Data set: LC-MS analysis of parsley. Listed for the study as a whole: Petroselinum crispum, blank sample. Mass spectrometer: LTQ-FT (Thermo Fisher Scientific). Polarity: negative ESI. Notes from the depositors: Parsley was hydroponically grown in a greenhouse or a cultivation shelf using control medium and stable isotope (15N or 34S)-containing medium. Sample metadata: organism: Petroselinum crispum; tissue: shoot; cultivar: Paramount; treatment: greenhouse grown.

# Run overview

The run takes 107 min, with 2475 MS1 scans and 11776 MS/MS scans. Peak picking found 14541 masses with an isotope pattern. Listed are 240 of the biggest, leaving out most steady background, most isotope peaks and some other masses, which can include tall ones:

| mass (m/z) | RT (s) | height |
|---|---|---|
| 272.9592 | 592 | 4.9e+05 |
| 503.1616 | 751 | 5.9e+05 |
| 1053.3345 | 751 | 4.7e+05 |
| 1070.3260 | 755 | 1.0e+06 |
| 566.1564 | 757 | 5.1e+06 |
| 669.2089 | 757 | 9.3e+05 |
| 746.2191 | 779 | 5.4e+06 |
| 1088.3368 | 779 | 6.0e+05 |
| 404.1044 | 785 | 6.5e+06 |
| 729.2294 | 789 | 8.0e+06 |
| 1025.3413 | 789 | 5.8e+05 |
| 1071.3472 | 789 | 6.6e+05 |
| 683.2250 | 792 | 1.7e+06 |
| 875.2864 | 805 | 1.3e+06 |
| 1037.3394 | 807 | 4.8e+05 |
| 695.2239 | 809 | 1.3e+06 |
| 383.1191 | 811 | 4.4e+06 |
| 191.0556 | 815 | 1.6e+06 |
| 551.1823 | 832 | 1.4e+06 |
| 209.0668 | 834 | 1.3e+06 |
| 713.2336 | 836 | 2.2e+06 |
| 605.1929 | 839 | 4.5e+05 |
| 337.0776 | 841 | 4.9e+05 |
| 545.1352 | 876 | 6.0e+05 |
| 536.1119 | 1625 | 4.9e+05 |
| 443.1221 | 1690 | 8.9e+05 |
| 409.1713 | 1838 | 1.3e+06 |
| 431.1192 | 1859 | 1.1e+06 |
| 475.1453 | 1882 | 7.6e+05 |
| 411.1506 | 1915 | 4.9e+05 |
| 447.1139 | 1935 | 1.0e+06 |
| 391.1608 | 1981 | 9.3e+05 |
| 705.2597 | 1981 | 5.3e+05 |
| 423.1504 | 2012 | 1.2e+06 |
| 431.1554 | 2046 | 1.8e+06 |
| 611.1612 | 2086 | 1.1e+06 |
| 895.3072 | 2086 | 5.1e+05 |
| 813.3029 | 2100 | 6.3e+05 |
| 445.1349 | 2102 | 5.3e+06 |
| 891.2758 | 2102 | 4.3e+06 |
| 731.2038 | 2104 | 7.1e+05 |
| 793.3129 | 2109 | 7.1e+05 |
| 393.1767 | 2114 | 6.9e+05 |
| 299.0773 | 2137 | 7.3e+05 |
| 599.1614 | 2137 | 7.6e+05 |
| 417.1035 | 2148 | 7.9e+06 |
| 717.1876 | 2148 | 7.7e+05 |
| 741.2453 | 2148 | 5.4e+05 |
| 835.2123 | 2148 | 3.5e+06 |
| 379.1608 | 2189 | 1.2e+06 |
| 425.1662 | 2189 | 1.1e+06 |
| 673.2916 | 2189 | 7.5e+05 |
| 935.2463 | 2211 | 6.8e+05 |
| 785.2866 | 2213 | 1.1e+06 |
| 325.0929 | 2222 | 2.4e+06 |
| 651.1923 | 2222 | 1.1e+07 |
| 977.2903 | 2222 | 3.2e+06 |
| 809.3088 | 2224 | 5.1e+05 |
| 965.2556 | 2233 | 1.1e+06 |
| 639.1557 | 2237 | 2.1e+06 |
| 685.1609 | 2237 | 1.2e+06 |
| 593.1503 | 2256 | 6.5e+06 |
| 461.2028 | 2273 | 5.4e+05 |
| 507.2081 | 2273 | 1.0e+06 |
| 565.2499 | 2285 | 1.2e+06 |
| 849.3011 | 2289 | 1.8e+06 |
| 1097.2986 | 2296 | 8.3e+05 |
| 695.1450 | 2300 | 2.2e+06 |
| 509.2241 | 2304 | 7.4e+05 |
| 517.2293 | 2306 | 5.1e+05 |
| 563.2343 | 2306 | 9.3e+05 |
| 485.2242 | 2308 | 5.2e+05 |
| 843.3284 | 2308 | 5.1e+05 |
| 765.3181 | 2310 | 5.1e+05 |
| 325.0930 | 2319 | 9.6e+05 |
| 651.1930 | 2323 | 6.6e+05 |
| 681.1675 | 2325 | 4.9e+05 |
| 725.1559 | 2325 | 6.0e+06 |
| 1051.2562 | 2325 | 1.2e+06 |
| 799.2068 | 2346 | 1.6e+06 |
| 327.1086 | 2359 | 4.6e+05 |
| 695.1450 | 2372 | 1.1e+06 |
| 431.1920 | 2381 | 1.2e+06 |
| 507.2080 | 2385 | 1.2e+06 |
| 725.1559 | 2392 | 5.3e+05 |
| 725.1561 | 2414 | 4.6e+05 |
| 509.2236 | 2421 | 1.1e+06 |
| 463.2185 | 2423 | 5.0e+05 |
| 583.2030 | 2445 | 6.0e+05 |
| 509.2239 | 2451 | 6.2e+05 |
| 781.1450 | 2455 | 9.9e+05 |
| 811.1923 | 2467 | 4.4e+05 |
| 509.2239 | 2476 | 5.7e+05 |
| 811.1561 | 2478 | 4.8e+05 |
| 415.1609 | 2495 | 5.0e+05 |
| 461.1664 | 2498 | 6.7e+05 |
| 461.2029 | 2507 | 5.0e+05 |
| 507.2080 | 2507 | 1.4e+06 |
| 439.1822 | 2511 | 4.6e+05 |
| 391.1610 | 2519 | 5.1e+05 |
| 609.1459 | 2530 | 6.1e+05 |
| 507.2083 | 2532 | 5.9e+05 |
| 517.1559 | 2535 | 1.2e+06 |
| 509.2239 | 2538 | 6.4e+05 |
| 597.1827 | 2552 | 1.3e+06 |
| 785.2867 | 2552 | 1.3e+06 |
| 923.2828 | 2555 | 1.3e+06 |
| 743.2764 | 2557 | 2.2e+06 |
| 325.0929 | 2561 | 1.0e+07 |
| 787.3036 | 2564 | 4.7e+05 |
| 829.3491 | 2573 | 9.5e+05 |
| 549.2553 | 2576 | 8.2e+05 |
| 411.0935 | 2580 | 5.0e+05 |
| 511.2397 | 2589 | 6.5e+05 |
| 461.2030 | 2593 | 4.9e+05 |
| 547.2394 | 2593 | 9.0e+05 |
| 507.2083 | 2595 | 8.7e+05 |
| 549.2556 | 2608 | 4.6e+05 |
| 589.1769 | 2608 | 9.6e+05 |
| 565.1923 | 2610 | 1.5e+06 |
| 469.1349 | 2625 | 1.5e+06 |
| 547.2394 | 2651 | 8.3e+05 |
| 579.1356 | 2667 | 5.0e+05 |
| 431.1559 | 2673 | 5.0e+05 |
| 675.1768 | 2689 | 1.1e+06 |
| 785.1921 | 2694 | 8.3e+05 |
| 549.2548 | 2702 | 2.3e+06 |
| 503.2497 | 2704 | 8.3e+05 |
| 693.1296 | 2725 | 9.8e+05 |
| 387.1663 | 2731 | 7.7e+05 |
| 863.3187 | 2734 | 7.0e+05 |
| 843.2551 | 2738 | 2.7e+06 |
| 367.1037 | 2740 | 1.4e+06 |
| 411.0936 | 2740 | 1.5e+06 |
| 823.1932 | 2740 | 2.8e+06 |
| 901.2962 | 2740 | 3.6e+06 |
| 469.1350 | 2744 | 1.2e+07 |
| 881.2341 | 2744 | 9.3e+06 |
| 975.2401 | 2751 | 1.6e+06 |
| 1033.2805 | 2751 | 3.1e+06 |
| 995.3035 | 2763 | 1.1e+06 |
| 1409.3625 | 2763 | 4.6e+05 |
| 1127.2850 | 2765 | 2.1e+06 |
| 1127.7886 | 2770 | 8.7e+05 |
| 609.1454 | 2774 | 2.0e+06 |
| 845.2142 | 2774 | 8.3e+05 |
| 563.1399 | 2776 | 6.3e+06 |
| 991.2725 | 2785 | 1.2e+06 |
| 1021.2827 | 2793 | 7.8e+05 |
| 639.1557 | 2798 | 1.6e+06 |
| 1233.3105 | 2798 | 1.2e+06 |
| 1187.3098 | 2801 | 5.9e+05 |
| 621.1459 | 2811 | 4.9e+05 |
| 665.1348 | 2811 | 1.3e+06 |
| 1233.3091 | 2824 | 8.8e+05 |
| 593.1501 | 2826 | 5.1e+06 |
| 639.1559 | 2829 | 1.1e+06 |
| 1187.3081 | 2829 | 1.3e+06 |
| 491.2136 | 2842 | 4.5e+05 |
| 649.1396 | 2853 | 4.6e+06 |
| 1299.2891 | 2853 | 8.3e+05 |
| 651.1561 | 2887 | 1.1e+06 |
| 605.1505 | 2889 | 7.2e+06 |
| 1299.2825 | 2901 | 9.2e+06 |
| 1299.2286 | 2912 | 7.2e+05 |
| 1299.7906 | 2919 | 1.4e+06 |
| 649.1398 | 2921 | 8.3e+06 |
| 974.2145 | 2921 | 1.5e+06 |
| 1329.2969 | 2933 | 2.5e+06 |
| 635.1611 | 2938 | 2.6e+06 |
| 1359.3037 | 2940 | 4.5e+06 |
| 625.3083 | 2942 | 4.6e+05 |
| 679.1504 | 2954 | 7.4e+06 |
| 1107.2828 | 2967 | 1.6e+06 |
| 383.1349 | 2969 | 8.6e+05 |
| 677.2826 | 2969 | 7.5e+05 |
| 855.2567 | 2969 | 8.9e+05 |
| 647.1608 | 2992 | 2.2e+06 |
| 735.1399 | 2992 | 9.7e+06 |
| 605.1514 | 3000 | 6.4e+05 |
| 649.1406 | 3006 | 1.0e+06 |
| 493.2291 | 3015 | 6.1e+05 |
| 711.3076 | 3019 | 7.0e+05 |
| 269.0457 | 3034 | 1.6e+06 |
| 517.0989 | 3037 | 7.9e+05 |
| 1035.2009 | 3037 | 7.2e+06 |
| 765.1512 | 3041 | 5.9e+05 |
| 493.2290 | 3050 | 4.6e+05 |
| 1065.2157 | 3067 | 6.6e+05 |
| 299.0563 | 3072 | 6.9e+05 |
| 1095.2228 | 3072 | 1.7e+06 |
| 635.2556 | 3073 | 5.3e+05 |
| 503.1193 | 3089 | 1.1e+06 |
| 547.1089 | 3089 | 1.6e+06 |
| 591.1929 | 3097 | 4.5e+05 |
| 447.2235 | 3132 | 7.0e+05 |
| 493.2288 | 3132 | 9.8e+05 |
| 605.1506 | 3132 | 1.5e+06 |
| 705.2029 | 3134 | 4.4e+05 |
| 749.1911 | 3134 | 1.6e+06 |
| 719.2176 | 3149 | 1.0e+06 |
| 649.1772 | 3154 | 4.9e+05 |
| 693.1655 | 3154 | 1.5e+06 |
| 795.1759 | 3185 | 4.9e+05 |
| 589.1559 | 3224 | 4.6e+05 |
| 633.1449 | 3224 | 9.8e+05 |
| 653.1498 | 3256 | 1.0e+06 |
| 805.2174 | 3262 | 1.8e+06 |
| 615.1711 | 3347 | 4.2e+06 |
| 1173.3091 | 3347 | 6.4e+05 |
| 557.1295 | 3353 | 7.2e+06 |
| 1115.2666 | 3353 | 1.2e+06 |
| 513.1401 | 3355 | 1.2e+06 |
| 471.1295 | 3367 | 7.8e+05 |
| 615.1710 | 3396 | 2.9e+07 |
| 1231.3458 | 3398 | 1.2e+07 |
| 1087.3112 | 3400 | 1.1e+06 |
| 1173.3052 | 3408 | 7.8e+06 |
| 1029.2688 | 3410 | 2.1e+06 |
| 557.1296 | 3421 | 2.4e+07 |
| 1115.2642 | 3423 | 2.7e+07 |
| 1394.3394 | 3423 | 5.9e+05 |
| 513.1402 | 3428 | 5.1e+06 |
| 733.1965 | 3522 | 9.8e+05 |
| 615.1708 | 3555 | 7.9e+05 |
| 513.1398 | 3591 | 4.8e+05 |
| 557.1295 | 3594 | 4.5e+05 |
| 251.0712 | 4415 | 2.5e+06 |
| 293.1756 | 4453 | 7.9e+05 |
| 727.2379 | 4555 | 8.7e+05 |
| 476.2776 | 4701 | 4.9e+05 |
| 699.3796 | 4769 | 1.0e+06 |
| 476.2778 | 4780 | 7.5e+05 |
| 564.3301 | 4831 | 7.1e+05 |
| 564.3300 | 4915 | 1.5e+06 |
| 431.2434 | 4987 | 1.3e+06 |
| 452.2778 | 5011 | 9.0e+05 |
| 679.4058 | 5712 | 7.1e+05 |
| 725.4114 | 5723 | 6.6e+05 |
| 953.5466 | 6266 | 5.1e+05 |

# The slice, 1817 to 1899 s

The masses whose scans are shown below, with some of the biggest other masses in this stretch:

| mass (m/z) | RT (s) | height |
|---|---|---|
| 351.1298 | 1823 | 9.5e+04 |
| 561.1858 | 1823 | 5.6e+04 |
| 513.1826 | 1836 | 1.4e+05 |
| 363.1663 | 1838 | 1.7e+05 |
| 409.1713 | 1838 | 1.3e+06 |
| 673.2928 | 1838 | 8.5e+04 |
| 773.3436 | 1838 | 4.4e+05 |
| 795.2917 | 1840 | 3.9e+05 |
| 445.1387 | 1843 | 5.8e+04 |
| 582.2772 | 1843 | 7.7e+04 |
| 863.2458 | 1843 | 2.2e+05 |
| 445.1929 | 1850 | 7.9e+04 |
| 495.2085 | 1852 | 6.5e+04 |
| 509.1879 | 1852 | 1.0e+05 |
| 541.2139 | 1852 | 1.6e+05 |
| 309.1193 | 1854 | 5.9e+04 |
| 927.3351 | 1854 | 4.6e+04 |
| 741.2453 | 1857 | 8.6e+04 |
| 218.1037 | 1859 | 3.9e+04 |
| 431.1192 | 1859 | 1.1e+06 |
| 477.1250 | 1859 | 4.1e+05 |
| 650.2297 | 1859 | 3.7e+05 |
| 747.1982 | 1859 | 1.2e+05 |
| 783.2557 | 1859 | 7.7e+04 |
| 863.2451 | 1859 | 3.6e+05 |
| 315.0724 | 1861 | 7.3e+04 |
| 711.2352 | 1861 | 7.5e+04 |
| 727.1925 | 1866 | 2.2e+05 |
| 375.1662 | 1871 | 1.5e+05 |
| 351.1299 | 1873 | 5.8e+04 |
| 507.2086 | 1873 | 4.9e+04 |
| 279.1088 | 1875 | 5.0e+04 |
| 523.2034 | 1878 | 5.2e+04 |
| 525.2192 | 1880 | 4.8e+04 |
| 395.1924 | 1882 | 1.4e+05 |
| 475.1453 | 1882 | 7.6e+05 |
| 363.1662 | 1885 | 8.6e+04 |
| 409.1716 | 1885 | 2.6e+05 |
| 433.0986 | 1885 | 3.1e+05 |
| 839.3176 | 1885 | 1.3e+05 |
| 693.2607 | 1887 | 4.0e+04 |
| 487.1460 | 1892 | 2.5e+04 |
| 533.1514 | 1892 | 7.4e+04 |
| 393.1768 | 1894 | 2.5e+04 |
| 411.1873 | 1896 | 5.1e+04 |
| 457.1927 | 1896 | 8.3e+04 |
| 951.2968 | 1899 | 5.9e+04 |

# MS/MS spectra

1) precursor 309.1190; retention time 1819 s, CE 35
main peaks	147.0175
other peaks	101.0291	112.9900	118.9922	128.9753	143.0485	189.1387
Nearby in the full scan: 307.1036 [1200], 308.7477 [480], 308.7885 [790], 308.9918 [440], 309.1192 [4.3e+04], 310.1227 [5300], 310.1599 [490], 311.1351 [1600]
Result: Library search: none. Tentative formulas, best first: C13H17N4O5-, score 0.09.

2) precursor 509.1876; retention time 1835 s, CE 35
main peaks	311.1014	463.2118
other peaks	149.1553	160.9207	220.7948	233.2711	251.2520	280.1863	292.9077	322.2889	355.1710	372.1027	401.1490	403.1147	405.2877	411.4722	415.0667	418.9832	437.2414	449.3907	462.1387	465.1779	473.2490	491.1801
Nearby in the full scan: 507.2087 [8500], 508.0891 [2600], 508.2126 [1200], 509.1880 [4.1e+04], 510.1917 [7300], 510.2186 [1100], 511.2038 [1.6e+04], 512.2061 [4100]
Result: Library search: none. Tentative formulas, best first: C29H28F3N2OS-, score 0.38.

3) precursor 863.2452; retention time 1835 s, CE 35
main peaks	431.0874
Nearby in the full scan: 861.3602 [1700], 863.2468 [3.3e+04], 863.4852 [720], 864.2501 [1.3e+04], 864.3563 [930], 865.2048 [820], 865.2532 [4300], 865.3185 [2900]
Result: Ion formula probably C36H47O24-. A better scan would help confirm this.

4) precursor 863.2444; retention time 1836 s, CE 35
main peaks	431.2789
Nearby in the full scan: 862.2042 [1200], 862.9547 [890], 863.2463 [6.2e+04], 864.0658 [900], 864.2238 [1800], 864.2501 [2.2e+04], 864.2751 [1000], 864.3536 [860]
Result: Ion formula probably C36H47O24-. A better scan would help confirm this.
Peaks: 431.2789 C26H39O5-

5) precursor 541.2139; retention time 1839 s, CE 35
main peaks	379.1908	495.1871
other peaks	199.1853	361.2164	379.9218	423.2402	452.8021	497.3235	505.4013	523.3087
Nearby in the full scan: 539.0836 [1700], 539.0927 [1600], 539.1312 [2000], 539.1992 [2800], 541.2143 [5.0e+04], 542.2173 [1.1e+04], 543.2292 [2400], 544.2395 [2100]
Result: Ion formula probably C22H37O15-. A better scan would help confirm this. Much of the strong signal is not assigned to this ion.

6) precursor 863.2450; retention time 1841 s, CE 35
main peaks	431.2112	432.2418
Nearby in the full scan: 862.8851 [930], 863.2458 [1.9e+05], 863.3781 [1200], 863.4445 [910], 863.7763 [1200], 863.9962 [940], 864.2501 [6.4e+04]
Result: Ion formula probably C36H47O24-. A better scan would help confirm this.

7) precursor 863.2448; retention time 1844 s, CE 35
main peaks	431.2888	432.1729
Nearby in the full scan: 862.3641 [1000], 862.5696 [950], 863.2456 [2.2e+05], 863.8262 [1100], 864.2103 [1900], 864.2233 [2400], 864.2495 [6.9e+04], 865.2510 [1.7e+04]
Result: Ion formula probably C36H47O24-. A better scan would help confirm this. Much of the strong signal is not assigned to this ion.

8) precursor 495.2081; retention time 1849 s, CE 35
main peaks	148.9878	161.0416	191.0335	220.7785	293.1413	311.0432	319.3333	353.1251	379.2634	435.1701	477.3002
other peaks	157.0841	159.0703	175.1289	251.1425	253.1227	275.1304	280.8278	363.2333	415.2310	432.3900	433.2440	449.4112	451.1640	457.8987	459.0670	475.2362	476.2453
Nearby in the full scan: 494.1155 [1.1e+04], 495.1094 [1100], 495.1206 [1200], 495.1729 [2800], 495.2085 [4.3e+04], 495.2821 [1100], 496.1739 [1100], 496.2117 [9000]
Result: Ion formula probably C21H35O13-. This ion alone may not settle the call. Much of the strong signal is not assigned to this ion.

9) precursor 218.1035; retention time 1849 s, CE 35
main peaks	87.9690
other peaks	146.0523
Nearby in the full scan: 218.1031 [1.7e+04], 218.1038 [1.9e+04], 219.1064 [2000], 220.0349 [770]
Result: Ion formula probably C9H16NO5-. Much of the strong signal is not assigned to this ion.

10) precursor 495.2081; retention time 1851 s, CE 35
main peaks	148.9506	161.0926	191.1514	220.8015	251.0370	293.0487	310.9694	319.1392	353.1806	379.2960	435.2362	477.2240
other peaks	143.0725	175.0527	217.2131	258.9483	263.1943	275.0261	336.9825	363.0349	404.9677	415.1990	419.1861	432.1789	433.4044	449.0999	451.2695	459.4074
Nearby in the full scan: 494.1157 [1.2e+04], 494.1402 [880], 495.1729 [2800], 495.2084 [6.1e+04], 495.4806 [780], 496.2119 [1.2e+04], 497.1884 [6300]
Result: Ion formula probably C21H35O13-. This ion alone may not settle the call. Much of the strong signal is not assigned to this ion.

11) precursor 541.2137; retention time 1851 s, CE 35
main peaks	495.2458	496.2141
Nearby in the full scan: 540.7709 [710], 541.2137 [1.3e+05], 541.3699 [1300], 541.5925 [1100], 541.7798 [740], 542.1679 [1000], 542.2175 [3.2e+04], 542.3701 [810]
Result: Ion formula probably C22H37O15-. A better scan would help confirm this.
Peaks: 496.2141 C21H36O13-•

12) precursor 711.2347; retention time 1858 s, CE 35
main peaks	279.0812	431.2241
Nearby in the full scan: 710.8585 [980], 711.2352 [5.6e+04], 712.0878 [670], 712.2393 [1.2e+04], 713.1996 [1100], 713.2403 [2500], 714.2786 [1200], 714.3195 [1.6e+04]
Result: Formula only (level 4): C29H44O20, [M-H]-.
Peaks: 279.0812 C21H11O-

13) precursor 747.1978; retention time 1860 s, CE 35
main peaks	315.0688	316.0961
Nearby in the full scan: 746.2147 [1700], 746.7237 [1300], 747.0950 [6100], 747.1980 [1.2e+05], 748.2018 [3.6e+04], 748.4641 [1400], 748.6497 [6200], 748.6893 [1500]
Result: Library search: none. Tentative formulas, best first: C25H40N4O20P-, score 0.26.

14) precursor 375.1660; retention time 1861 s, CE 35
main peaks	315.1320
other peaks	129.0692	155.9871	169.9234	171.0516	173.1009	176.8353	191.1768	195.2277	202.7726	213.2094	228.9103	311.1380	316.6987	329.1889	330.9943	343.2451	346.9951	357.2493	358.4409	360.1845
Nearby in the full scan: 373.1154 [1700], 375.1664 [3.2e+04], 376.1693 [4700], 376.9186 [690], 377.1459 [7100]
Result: Ion formula probably C17H27O9-. A better scan would help confirm this. Much of the strong signal is not assigned to this ion.

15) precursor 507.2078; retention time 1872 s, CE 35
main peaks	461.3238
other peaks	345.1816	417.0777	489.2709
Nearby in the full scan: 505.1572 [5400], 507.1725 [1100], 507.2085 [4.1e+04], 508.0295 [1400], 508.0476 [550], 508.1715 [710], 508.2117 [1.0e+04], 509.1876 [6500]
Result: Ion formula probably C22H35O13-. A better scan would help confirm this. Much of the strong signal is not assigned to this ion.

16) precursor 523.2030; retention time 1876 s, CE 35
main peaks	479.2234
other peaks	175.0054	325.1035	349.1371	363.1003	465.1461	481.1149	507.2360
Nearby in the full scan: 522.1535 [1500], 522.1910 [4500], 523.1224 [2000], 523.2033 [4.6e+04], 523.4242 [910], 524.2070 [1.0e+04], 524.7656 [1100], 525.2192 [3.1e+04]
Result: Ion formula probably C22H35O14-. A better scan would help confirm this. Much of the strong signal is not assigned to this ion.

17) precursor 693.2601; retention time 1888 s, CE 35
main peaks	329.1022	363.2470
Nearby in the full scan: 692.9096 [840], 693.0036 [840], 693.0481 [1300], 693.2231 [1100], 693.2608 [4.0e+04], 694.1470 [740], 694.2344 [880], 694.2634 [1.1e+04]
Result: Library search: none. Tentative formulas, best first: C24H46N4O17P-, score 0.74.

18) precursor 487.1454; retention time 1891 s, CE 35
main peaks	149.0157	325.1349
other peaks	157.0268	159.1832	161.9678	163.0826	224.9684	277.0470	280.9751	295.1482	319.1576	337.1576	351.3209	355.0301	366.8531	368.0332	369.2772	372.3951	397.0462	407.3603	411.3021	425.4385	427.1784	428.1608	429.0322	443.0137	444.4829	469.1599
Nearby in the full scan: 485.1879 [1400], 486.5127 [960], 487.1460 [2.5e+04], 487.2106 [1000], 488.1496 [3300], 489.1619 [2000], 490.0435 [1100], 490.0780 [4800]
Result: Ion formula probably C21H27O13-. A better scan would help confirm this.

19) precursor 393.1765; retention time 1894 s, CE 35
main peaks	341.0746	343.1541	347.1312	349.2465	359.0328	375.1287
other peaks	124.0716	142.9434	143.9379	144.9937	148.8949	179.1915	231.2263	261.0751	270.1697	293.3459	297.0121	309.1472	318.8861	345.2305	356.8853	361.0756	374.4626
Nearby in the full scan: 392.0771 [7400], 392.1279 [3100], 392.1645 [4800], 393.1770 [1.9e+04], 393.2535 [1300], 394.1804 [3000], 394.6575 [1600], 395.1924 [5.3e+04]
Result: Ion formula probably C17H29O10-. This ion alone may not settle the call. Much of the strong signal is not assigned to this ion.

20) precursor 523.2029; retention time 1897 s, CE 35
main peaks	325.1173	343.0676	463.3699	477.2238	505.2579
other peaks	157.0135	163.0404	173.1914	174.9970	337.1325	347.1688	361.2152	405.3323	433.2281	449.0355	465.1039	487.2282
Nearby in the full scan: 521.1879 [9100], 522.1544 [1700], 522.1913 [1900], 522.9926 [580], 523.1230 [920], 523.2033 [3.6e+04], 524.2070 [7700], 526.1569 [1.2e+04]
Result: Ion formula probably C22H35O14-. A better scan would help confirm this. Much of the strong signal is not assigned to this ion.

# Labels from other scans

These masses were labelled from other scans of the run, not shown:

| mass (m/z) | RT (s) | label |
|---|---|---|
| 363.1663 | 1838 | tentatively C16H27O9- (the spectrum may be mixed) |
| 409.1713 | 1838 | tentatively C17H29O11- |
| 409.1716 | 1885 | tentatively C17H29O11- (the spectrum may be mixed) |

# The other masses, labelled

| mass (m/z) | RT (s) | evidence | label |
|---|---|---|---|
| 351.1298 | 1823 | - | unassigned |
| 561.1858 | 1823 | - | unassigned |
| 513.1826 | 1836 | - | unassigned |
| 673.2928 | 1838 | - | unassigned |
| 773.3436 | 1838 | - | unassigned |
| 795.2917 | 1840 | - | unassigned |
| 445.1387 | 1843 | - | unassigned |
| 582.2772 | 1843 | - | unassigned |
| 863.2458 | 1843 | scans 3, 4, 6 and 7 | tentatively C36H47O24- |
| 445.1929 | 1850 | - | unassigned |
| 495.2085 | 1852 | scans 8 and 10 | tentatively C21H35O13- (the spectrum may be mixed) |
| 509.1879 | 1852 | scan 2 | unassigned |
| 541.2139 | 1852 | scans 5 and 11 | tentatively C22H37O15- (the spectrum may be mixed) |
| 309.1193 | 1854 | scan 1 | unassigned |
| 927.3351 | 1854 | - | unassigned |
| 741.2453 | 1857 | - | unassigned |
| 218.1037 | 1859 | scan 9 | tentatively C9H16NO5- (the spectrum may be mixed) |
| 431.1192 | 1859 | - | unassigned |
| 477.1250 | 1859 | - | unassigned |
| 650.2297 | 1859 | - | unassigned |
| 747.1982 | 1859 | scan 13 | unassigned |
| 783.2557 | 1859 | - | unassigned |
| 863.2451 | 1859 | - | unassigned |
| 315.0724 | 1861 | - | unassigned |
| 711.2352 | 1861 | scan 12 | probably C29H44O20 [M-H]- |
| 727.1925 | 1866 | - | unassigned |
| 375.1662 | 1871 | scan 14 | tentatively C17H27O9- (the spectrum may be mixed) |
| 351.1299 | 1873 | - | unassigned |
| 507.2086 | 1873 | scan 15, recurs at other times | tentatively C22H35O13- (the spectrum may be mixed) (perhaps background, or a peak's tail) |
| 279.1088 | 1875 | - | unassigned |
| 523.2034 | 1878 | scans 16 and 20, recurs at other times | tentatively C22H35O14- (the spectrum may be mixed) (perhaps background, or a peak's tail) |
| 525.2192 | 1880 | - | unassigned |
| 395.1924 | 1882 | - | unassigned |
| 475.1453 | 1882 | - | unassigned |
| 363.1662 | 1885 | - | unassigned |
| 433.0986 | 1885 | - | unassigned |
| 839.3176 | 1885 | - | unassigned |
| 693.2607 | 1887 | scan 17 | unassigned |
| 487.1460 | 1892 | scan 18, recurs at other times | tentatively C21H27O13- (perhaps background, or a peak's tail) |
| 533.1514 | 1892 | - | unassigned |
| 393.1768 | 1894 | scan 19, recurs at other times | tentatively C17H29O10- (the spectrum may be mixed) (perhaps background, or a peak's tail) |
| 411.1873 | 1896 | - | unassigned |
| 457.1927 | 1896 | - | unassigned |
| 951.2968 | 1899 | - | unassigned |